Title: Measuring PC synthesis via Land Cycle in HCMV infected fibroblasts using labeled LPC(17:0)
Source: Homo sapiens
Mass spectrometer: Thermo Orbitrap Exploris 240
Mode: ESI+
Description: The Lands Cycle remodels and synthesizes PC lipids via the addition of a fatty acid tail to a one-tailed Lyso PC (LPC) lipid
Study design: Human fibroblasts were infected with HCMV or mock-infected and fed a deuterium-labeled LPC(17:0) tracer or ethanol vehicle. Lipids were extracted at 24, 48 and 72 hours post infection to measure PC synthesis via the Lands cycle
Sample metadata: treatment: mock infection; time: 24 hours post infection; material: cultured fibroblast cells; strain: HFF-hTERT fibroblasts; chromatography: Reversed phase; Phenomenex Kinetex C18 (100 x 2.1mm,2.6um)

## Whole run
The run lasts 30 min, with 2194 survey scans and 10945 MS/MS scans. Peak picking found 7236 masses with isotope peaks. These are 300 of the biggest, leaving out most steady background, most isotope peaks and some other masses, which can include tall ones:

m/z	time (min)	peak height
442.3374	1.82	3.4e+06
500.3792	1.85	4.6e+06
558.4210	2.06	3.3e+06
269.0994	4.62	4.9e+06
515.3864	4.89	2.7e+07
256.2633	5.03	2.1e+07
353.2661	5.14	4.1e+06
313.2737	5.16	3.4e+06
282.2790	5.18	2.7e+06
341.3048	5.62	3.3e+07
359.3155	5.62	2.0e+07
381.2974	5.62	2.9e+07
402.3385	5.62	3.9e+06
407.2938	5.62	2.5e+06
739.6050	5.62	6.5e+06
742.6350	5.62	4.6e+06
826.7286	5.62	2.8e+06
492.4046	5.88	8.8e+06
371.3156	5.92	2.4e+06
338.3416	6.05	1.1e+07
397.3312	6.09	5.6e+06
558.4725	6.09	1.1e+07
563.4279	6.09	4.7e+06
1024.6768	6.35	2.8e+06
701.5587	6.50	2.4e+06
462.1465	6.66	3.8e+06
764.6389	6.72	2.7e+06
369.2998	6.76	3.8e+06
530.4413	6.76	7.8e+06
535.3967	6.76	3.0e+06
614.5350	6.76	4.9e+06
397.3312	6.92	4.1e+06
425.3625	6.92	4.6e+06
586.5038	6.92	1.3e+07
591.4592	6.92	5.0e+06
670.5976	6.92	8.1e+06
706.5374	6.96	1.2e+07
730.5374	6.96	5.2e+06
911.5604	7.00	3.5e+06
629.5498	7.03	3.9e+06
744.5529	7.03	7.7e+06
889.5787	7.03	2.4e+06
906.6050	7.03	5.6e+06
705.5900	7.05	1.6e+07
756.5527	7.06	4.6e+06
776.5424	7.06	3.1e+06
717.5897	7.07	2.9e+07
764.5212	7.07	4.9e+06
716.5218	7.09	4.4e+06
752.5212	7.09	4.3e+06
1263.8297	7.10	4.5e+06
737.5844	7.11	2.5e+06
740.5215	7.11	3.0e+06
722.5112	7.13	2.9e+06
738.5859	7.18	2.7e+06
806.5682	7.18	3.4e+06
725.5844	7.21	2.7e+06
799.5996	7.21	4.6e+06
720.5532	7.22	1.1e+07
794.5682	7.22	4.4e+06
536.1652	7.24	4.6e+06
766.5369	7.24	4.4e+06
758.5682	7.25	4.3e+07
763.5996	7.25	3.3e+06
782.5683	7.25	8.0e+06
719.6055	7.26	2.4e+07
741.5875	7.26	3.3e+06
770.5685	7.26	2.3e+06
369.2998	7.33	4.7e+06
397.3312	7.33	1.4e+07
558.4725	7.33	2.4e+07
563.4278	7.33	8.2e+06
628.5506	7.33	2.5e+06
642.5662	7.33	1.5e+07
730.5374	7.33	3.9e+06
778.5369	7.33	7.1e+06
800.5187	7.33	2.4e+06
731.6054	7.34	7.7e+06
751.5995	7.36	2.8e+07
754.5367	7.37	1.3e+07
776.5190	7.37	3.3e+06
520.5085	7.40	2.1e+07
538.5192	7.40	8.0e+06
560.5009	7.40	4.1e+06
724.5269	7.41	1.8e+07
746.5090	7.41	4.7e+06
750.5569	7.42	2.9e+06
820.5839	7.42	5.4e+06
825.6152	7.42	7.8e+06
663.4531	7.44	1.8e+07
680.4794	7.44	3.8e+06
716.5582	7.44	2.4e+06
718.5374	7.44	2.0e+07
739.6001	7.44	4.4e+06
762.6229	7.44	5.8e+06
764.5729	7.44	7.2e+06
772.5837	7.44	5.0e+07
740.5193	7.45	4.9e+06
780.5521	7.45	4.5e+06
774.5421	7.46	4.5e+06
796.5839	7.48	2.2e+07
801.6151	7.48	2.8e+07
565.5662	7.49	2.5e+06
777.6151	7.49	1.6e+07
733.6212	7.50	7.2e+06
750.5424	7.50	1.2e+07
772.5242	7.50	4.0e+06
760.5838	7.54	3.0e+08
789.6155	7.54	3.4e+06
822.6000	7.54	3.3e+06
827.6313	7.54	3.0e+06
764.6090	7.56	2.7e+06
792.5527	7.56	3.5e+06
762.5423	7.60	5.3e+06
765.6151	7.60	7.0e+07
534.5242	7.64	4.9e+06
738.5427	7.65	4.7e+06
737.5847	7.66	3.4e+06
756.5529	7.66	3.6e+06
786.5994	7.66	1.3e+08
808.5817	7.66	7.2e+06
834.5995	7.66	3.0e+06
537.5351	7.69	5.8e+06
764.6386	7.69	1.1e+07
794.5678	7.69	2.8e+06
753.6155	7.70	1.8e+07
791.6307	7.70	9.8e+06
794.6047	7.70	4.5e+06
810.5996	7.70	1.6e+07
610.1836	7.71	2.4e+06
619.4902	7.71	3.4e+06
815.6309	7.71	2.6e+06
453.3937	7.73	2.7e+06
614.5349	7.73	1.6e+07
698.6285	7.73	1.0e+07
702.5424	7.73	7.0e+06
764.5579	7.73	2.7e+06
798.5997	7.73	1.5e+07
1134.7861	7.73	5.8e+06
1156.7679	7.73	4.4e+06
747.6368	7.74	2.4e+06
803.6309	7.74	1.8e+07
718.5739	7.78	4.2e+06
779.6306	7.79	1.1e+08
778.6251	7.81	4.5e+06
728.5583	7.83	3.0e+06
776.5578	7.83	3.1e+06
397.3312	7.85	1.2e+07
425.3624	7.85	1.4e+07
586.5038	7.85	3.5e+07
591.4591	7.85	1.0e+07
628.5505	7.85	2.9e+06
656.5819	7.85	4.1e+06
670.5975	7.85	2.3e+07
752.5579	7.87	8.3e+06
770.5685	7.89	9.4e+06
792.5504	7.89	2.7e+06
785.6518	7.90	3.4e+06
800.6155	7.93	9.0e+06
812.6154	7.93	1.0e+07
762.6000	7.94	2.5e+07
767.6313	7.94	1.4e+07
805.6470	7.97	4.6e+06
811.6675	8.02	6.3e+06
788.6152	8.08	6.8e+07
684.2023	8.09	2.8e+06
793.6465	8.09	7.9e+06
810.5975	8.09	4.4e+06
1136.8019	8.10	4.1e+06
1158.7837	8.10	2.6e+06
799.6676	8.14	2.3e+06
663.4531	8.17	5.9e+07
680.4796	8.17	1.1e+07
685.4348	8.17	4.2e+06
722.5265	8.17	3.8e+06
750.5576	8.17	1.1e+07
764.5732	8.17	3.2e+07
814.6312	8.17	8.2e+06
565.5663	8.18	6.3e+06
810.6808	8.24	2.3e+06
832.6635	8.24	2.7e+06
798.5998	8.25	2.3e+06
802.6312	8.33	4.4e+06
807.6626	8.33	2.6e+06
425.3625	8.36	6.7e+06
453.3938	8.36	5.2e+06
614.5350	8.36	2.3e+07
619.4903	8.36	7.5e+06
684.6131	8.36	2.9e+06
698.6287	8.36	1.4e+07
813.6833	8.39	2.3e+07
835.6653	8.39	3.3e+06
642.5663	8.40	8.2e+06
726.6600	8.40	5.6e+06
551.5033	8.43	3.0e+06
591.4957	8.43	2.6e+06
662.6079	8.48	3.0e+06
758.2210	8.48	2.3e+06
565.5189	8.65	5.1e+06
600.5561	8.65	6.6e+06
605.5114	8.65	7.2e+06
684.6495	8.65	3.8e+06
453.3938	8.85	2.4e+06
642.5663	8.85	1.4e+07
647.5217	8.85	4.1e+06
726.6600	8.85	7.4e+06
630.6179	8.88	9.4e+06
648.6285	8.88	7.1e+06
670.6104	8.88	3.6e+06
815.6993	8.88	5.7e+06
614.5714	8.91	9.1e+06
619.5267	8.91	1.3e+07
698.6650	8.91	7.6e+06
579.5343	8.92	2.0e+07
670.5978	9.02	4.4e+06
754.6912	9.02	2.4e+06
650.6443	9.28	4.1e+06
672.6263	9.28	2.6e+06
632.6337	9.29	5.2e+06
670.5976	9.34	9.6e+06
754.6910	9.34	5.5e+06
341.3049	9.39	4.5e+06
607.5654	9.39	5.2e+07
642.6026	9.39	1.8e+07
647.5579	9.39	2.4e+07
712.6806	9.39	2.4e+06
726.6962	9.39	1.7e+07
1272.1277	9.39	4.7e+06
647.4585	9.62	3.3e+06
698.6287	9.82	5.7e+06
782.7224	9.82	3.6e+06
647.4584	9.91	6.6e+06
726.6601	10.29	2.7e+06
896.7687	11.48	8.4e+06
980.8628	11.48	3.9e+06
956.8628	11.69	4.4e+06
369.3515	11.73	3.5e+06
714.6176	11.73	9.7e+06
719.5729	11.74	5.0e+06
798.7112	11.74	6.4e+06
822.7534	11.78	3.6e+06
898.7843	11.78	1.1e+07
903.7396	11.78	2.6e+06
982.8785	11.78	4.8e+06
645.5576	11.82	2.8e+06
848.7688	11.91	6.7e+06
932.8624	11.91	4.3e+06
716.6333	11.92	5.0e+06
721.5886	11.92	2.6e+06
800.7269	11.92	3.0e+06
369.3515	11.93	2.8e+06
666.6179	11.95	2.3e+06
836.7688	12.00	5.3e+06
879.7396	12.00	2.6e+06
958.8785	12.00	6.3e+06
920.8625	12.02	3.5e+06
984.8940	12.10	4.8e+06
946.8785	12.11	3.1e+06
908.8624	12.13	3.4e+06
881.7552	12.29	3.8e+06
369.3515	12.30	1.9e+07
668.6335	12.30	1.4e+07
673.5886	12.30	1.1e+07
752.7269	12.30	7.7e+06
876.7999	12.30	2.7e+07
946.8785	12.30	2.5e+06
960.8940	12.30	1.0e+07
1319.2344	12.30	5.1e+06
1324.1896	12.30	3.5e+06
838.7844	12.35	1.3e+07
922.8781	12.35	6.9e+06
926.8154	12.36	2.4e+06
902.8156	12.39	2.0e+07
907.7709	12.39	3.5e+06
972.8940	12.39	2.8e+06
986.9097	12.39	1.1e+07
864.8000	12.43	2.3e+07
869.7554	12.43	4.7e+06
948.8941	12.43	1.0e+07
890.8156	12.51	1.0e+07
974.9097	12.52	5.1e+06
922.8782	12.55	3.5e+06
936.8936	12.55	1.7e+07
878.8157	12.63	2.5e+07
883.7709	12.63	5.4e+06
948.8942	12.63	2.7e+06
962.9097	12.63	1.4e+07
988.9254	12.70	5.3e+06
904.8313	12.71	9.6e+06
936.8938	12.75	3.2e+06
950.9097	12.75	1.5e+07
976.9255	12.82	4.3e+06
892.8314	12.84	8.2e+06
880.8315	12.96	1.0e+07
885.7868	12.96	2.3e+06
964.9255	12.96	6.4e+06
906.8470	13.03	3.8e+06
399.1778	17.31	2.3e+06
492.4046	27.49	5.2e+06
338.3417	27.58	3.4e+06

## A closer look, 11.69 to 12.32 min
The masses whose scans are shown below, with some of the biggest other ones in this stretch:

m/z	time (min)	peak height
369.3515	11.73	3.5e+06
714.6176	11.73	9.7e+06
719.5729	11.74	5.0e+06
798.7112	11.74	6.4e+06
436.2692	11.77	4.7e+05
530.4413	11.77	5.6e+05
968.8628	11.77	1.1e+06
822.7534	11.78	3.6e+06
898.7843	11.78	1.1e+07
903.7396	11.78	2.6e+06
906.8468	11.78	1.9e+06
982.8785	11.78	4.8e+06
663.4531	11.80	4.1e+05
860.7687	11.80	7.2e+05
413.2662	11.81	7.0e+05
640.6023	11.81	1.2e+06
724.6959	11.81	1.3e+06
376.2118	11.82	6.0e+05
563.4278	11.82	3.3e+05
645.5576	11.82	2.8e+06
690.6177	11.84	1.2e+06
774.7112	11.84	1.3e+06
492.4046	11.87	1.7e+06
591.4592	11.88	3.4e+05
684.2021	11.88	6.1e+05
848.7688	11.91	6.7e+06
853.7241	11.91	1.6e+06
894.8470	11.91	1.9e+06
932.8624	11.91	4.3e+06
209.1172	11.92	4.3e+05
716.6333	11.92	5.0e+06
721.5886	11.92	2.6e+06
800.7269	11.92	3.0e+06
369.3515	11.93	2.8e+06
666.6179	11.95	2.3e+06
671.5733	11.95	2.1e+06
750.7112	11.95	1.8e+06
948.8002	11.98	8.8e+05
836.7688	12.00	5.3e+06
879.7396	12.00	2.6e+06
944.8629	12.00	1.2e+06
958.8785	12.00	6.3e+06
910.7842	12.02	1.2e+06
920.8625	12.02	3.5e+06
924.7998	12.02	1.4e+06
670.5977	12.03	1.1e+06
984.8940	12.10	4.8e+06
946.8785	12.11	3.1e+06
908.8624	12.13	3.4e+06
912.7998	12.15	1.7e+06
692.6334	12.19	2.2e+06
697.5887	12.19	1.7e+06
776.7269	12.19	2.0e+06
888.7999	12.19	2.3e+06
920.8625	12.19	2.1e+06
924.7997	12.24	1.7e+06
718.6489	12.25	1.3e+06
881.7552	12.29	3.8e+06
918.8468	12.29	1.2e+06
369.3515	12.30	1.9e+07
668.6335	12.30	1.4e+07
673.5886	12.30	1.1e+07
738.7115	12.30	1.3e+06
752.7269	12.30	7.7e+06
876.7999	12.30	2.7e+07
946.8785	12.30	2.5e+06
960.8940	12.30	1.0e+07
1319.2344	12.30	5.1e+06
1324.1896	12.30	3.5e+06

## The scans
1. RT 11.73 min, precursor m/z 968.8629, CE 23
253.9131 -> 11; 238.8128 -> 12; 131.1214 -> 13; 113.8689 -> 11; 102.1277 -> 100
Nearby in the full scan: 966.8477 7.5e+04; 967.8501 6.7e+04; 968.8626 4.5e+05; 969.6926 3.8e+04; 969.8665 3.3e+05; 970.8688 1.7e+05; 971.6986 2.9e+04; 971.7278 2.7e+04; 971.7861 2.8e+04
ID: Ion formula C62H114NO6+; adduct and structure open. Class: Glycerolipids.

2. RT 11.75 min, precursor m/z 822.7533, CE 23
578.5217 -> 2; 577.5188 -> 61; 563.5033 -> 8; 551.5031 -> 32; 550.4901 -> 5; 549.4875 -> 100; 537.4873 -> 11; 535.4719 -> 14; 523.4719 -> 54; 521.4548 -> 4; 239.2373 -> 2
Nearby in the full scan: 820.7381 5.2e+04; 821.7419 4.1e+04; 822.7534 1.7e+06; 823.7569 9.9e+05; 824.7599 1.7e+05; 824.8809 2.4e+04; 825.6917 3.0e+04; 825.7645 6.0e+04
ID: Level 3: TG 48:1 | C51H96O6 | [M+NH4]+.
Peak formulas, by exact mass:
- 521.4548 C33H61O4+
- 523.4719 C33H63O4+
- 535.4719 C34H63O4+
- 537.4873 C34H65O4+
- 549.4875 C35H65O4+
- 551.5031 C35H67O4+
- 563.5033 C36H67O4+
- 577.5188 C37H69O4+

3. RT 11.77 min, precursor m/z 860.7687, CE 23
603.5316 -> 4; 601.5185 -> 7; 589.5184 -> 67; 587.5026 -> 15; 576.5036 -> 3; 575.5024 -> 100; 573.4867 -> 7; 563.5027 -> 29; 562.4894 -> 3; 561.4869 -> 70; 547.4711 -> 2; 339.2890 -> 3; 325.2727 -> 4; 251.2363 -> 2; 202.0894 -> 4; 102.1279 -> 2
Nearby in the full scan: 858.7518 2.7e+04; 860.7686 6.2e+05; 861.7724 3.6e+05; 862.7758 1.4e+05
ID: Level 3: TG 51:3 | C54H98O6 | [M+NH4]+. Sum composition; the individual chains are not resolved.
Peak formulas, by exact mass:
- 325.2727 C20H37O3+
- 561.4869 C36H65O4+
- 563.5027 C36H67O4+
- 573.4867 C37H65O4+
- 575.5024 C37H67O4+
- 587.5026 C38H67O4+
- 589.5184 C38H69O4+
- 601.5185 C39H69O4+

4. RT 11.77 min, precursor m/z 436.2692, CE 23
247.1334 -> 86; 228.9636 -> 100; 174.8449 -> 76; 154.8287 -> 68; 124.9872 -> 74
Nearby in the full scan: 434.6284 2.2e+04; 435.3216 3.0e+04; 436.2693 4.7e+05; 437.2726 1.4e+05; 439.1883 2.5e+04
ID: Best ion formula, uncertain: C24H38NO6+. Much of the strong signal is not assigned to this ion.

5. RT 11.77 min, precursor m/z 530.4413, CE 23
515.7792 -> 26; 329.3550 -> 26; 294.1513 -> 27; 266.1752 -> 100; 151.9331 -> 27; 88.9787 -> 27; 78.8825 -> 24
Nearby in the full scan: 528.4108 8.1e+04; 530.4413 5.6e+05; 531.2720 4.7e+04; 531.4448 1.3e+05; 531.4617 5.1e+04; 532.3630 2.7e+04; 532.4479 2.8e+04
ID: Ion formula C30H60NO6+; adduct and structure open. This scan alone may not settle the call. Much of the strong signal is not assigned to this ion.

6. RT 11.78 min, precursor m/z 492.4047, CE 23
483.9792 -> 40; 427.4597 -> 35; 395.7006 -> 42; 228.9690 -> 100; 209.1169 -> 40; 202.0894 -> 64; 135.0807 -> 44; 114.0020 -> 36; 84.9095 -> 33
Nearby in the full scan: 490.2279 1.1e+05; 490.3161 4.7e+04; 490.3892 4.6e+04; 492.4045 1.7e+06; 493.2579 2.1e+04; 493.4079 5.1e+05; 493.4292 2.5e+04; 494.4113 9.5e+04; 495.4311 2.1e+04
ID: Best ion formula, uncertain: C30H54NO4+. This scan alone may not settle the call. Much of the strong signal is not assigned to this ion.

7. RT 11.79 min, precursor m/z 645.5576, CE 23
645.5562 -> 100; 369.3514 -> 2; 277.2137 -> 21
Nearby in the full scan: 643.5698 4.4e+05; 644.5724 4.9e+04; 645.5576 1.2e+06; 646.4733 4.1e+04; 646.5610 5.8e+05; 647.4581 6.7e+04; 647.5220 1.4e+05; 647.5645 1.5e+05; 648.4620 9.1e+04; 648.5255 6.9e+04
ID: Tentatively the lipid CE 16:1 (C43H74O2, [M+Na]+).
Peak formulas, by exact mass:
- 277.2137 C16H30NaO2+
- 369.3514 C27H45+
- 645.5562 C43H74NaO2+ (precursor)

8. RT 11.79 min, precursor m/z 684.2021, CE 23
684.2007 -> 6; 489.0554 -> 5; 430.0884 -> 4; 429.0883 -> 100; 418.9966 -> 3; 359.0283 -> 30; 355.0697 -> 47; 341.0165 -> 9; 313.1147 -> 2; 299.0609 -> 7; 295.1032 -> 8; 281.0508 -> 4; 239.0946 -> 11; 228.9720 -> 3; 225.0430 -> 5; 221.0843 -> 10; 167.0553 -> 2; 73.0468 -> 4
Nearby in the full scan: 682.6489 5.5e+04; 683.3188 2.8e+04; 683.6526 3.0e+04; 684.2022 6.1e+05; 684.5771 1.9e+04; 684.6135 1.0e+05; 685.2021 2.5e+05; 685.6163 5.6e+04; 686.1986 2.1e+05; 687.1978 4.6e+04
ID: Reads as siloxane background ion.

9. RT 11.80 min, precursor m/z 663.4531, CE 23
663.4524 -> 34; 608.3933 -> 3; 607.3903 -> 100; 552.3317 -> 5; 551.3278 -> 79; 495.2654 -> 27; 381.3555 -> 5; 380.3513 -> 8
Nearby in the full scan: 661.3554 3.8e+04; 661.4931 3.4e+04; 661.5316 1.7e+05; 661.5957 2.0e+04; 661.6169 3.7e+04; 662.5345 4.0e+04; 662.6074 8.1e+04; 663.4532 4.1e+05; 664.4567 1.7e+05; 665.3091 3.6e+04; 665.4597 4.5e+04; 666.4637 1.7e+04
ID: Likely Tris(2,4-di-tert-butylphenyl)phosphate, CC(C)(C)c1ccc(OP(=O)(Oc2ccc(C(C)(C)C)cc2C(C)(C)C)Oc2ccc(C(C)(C)C)cc2C(C)(C)C)c(C(C)(C)C)c1 (C42H63O4P, [M+H]+). Class: Organic phosphoric acids and derivatives.
Peak formulas, by exact mass:
- 495.2654 C30H40O4P+ loss of C12H24
- 551.3278 C34H48O4P+ loss of C8H16
- 607.3903 C38H56O4P+ loss of C4H8
- 663.4524 C42H64O4P+ (precursor)
Possible structures for C42H63O4P [M+H]+ (probability):
- Tris(2,4-di-tert-butylphenyl)phosphate, CC(C)(C)c1ccc(OP(=O)(Oc2ccc(C(C)(C)C)cc2C(C)(C)C)Oc2ccc(C(C)(C)C)cc2C(C)(C)C)c(C(C)(C)C)c1: 78%
- not listed: 22%

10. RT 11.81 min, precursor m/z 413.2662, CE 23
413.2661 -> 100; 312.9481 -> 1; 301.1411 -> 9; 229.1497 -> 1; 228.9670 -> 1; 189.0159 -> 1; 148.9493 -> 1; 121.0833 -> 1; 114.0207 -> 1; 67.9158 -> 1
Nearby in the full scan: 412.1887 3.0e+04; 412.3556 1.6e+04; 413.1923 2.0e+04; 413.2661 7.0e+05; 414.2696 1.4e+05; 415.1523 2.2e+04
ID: [M+Na]+ of C24H38O4; a weak lead is Dioctyl Phthalate, CCCCCCCCOC(=O)c1ccccc1C(=O)OCCCCCCCC or something close to it. Class: Benzene and substituted derivatives.
Peak formulas, by exact mass:
- 189.0159 C8H6NaO4+
- 301.1411 C16H22NaO4+ loss of C8H16
- 413.2661 C24H38NaO4+ (precursor)

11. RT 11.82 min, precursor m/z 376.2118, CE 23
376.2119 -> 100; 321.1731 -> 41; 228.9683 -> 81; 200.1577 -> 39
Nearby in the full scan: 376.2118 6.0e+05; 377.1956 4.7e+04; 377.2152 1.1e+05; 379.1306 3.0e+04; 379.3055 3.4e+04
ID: Best ion formula, uncertain: C21H30NO5+. This scan alone may not settle the call.

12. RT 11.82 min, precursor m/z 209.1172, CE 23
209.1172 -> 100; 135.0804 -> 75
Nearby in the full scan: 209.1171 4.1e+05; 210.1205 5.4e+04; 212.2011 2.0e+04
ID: C12H17O3+; most likely C12H16O3 as [M+H]+. No structure assigned.
Peak formulas, by exact mass:
- 135.0804 C9H11O+ loss of C3H6O2
- 209.1172 C12H17O3+ (precursor)

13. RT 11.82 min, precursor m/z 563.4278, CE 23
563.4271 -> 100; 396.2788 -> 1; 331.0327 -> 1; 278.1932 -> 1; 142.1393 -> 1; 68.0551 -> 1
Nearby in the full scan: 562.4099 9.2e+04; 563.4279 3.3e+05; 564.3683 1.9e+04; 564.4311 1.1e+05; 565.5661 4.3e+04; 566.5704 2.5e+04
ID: Ion formula C32H60NaO6+; adduct and structure open. This ion alone may not settle the call.

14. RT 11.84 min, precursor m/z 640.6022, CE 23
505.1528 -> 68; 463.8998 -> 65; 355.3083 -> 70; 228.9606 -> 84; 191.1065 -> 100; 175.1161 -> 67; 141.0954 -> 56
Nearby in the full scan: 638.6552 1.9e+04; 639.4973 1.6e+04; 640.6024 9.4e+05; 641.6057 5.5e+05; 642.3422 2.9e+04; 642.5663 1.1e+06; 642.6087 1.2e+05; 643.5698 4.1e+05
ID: Appears at about the same time as scan 7, and together they fit one molecule, C43H74O2, as [M+Na]+ there and [M+NH4]+ here. The ion is then C43H78NO2+.

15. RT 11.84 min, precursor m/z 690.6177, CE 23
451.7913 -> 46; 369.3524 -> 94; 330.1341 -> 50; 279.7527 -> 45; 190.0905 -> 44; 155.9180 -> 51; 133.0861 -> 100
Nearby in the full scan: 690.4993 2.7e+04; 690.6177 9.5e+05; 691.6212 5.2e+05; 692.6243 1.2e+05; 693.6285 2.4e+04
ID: Level 3: CE 20:4 | C47H76O2 | [M+NH4]+. The chain is known only by its carbons and double bonds.
Peak formulas, by exact mass:
- 369.3524 C27H45+

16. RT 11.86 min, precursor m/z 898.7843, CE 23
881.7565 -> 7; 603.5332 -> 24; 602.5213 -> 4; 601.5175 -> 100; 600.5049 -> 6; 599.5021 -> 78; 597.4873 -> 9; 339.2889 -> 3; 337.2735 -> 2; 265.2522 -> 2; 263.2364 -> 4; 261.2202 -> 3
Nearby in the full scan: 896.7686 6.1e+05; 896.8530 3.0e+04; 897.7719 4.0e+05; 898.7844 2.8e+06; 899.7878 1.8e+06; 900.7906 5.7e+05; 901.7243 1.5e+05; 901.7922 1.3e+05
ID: [M+NH4]+ of TG 54:5, C57H100O6 (rule-based lipid annotation).
Peak formulas, by exact mass:
- 263.2364 C18H31O+
- 597.4873 C39H65O4+
- 599.5021 C39H67O4+
- 601.5175 C39H69O4+
- 603.5332 C39H71O4+
- 881.7565 C57H101O6+ loss of NH3

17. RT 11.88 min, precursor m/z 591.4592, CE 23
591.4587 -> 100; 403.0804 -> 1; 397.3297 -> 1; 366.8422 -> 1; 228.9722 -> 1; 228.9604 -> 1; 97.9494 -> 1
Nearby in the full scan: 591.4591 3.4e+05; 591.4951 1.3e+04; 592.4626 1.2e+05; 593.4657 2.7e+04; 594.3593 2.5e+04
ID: Ion formula C34H64NaO6+; adduct and structure open. This ion alone may not settle the call.

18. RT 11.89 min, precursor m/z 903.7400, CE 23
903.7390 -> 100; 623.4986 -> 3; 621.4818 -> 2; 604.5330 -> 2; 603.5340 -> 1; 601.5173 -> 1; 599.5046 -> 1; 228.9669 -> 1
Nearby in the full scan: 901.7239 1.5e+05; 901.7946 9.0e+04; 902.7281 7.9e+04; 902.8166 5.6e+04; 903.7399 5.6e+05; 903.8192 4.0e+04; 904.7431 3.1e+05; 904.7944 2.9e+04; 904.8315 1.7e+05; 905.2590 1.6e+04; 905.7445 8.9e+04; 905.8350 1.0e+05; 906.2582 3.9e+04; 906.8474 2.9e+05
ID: Elutes with scan 16, and the two masses fit one molecule, C57H100O6, as [M+NH4]+ there and [M+Na]+ here. That would make the ion C57H100NaO6+.

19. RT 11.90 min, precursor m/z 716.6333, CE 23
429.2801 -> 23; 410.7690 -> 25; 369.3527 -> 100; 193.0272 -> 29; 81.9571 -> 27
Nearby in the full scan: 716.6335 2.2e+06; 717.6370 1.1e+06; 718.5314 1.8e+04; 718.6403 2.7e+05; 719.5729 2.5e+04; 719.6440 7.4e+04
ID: Level 3: CE 22:5 | C49H78O2 | [M+NH4]+.

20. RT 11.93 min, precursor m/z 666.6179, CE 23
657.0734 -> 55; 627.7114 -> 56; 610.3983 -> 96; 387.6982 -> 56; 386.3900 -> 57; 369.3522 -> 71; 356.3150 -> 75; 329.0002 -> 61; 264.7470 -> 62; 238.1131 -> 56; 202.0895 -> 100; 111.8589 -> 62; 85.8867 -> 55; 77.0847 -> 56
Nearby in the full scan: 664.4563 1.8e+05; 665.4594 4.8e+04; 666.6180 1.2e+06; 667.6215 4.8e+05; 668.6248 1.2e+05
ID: Lipid: CE 18:2 (C45H76O2, [M+NH4]+). Double-bond position and branching are not determined.
Peak formulas, by exact mass:
- 369.3522 C27H45+
- 386.3900 C28H50+•

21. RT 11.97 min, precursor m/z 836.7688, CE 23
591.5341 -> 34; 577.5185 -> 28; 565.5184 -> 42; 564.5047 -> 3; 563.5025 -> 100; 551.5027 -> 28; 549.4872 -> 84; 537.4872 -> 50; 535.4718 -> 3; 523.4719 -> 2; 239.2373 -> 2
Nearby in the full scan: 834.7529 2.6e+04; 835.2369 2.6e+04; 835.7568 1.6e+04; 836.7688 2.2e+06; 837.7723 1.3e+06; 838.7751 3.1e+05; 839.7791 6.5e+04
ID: Lipid: TG 49:1 (C52H98O6, [M+NH4]+).
Peak formulas, by exact mass:
- 537.4872 C34H65O4+
- 549.4872 C35H65O4+
- 551.5027 C35H67O4+
- 563.5025 C36H67O4+
- 565.5184 C36H69O4+
- 577.5185 C37H69O4+
- 591.5341 C38H71O4+

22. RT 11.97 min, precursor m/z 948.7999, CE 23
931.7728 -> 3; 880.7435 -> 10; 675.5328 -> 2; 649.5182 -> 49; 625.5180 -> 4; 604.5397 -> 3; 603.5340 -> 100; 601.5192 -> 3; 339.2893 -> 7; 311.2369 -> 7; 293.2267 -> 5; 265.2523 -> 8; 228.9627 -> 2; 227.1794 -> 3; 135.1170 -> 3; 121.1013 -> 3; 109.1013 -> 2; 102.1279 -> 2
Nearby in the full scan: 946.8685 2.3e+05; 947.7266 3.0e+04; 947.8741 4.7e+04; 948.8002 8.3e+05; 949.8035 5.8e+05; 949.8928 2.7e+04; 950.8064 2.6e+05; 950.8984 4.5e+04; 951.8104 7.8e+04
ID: [M+NH4]+ of TG 58:8, C61H102O6 (rule-based lipid annotation).
Peak formulas, by exact mass:
- 265.2523 C18H33O+
- 293.2267 C22H29+
- 311.2369 C22H31O+
- 339.2893 C21H39O3+
- 603.5340 C39H71O4+
- 625.5180 C41H69O4+
- 649.5182 C43H69O4+

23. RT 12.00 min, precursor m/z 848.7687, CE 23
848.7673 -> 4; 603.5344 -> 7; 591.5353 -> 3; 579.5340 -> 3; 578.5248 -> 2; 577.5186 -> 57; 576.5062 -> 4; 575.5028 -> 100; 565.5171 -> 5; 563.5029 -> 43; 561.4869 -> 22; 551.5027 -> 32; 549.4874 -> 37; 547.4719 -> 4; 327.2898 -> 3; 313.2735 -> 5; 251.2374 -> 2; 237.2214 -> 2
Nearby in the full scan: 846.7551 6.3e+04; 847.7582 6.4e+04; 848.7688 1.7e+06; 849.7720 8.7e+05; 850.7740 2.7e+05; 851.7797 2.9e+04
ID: Lipid: TG 50:2 (C53H98O6, [M+NH4]+).
Peak formulas, by exact mass:
- 313.2735 C19H37O3+
- 549.4874 C35H65O4+
- 551.5027 C35H67O4+
- 561.4869 C36H65O4+
- 563.5029 C36H67O4+
- 565.5171 C36H69O4+
- 575.5028 C37H67O4+
- 577.5186 C37H69O4+
- 603.5344 C39H71O4+
- 848.7673 C53H102NO6+ (precursor)

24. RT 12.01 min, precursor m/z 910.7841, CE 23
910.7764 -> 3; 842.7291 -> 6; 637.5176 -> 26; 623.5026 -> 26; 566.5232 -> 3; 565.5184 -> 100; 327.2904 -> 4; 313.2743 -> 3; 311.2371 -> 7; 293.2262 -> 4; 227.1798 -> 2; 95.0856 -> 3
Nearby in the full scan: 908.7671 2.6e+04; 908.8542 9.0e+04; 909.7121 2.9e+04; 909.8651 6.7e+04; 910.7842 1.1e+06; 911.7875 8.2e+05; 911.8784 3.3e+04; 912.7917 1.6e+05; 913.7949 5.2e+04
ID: Lipid: TG 55:6 (C58H100O6, [M+NH4]+).
Peak formulas, by exact mass:
- 293.2262 C22H29+
- 311.2371 C22H31O+
- 565.5184 C36H69O4+
- 623.5026 C41H67O4+
- 637.5176 C42H69O4+
- 910.7764 C58H104NO6+ (precursor)

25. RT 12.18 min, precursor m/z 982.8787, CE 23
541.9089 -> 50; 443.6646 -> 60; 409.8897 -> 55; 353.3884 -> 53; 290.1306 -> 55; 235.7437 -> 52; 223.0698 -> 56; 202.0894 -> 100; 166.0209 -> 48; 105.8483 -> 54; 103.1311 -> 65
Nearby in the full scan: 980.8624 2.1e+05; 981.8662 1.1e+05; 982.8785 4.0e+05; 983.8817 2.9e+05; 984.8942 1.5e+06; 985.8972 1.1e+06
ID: Best ion formula, uncertain: C63H116NO6+. Much of the strong signal is not assigned to this ion.

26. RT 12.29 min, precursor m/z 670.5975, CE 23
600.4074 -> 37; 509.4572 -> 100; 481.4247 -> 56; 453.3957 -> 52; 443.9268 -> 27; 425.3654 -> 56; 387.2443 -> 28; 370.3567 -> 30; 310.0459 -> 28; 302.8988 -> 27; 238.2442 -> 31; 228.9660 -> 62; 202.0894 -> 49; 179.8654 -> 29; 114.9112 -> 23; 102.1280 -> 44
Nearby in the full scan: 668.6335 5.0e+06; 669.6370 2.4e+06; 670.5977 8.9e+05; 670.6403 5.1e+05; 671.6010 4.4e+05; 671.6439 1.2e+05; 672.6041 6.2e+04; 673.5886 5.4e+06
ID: Ion formula C40H80NO6+; adduct and structure open. Much of the strong signal is not assigned to this ion.

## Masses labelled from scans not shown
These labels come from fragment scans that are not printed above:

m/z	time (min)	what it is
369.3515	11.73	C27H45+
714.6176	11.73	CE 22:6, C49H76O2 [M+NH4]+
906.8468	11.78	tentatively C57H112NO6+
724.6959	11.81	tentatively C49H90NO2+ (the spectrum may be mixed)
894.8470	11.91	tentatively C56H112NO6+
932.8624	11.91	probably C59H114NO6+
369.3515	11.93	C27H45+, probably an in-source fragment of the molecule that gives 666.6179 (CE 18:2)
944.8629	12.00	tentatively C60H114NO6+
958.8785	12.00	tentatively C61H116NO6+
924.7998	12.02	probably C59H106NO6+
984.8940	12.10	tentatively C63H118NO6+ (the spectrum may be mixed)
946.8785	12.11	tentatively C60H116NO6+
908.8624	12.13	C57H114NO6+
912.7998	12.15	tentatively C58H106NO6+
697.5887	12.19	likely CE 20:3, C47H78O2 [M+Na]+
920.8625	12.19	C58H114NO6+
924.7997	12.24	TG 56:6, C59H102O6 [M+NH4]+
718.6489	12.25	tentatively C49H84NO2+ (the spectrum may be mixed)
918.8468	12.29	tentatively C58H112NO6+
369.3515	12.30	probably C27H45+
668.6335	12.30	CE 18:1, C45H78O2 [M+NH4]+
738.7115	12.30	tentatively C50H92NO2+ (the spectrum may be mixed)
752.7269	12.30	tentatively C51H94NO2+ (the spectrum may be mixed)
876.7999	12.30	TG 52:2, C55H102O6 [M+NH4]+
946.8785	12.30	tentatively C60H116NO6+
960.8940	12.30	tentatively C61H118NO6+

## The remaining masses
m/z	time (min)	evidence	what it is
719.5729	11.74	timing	probably [M+Na]+ of the molecule that gives 714.6176 (CE 22:6)
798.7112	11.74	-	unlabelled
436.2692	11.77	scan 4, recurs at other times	tentatively C24H38NO6+ (the spectrum may be mixed) (perhaps background, or a peak's tail)
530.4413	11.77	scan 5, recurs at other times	probably C30H60NO6+ (the spectrum may be mixed) (perhaps background, or a peak's tail)
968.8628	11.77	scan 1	C62H114NO6+
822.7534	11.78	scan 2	TG 48:1, C51H96O6 [M+NH4]+
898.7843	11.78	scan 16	TG 54:5, C57H100O6 [M+NH4]+
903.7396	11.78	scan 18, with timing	probably [M+Na]+ of the molecule that gives 898.7843 (TG 54:5)
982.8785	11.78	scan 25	tentatively C63H116NO6+ (the spectrum may be mixed)
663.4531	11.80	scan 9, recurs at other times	likely Tris(2,4-di-tert-butylphenyl)phosphate, C42H63O4P [M+H]+, usually a lab contaminant (perhaps background, or a peak's tail)
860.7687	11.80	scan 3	TG 51:3, C54H98O6 [M+NH4]+
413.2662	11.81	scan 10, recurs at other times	tentatively Dioctyl Phthalate or an isomer, C24H38O4 [M+Na]+, usually a lab contaminant (perhaps background, or a peak's tail)
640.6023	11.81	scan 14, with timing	probably [M+NH4]+ of the molecule that gives 645.5576 (tentatively CE 16:1)
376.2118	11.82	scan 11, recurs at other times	tentatively C21H30NO5+ (perhaps background, or a peak's tail)
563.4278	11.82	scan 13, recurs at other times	probably C32H60NaO6+ (perhaps background, or a peak's tail)
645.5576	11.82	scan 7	tentatively CE 16:1, C43H74O2 [M+Na]+
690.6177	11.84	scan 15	CE 20:4, C47H76O2 [M+NH4]+
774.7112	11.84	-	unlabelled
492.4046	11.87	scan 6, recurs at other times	tentatively C30H54NO4+ (the spectrum may be mixed) (perhaps background, or a peak's tail)
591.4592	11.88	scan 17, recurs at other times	probably C34H64NaO6+ (perhaps background, or a peak's tail)
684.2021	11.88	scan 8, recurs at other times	probably a siloxane background ion (perhaps background, or a peak's tail)
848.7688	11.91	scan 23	TG 50:2, C53H98O6 [M+NH4]+
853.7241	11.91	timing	probably [M+Na]+ of the molecule that gives 848.7688 (TG 50:2)
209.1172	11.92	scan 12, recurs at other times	probably C12H16O3 [M+H]+ (perhaps background, or a peak's tail)
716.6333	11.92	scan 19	CE 22:5, C49H78O2 [M+NH4]+
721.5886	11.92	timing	probably [M+Na]+ of the molecule that gives 716.6333 (CE 22:5)
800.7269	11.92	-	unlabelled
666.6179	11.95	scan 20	CE 18:2, C45H76O2 [M+NH4]+
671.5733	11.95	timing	probably [M+Na]+ of the molecule that gives 666.6179 (CE 18:2)
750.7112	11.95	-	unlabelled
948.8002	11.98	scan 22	TG 58:8, C61H102O6 [M+NH4]+
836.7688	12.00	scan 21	TG 49:1, C52H98O6 [M+NH4]+
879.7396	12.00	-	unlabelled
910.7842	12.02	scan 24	TG 55:6, C58H100O6 [M+NH4]+
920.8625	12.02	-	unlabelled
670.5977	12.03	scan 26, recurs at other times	probably C40H80NO6+ (the spectrum may be mixed) (perhaps background, or a peak's tail)
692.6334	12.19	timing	probably [M+NH4]+ of the molecule that gives 697.5887 (likely CE 20:3)
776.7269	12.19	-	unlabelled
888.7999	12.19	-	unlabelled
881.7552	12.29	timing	probably [M+Na]+ of the molecule that gives 876.7999 (TG 52:2)
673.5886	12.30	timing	probably [M+Na]+ of the molecule that gives 668.6335 (CE 18:1)
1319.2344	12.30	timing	probably [2M+NH4]+ of the molecule that gives 668.6335 (CE 18:1)
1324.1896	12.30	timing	probably [2M+Na]+ of the molecule that gives 668.6335 (CE 18:1)

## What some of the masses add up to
- At 11.73 min, 2 masses probably come from one molecule, CE 22:6 (C49H76O2): 714.6176 [M+NH4]+ and 719.5729 [M+Na]+.
- At 11.78 min, 2 masses probably come from one molecule, TG 54:5 (C57H100O6): 898.7843 [M+NH4]+ and 903.7396 [M+Na]+.
- At 11.82 min, 2 masses probably come from one molecule, tentatively CE 16:1 (C43H74O2): 645.5576 [M+Na]+ and 640.6023 [M+NH4]+.
- At 11.91 min, 2 masses probably come from one molecule, TG 50:2 (C53H98O6): 848.7688 [M+NH4]+ and 853.7241 [M+Na]+.
- At 11.92 min, 2 masses probably come from one molecule, CE 22:5 (C49H78O2): 716.6333 [M+NH4]+ and 721.5886 [M+Na]+.
- At 11.95 min, 3 masses probably come from one molecule, CE 18:2 (C45H76O2): 666.6179 [M+NH4]+, 671.5733 [M+Na]+ and 369.3515 fragment.
- At 12.19 min, 2 masses probably come from one molecule, likely CE 20:3 (C47H78O2): 697.5887 [M+Na]+ and 692.6334 [M+NH4]+.
- At 12.30 min, 2 masses probably come from one molecule, TG 52:2 (C55H102O6): 876.7999 [M+NH4]+ and 881.7552 [M+Na]+.
- At 12.30 min, 4 masses probably come from one molecule, CE 18:1 (C45H78O2): 668.6335 [M+NH4]+, 673.5886 [M+Na]+, 1324.1896 [2M+Na]+ and 1319.2344 [2M+NH4]+.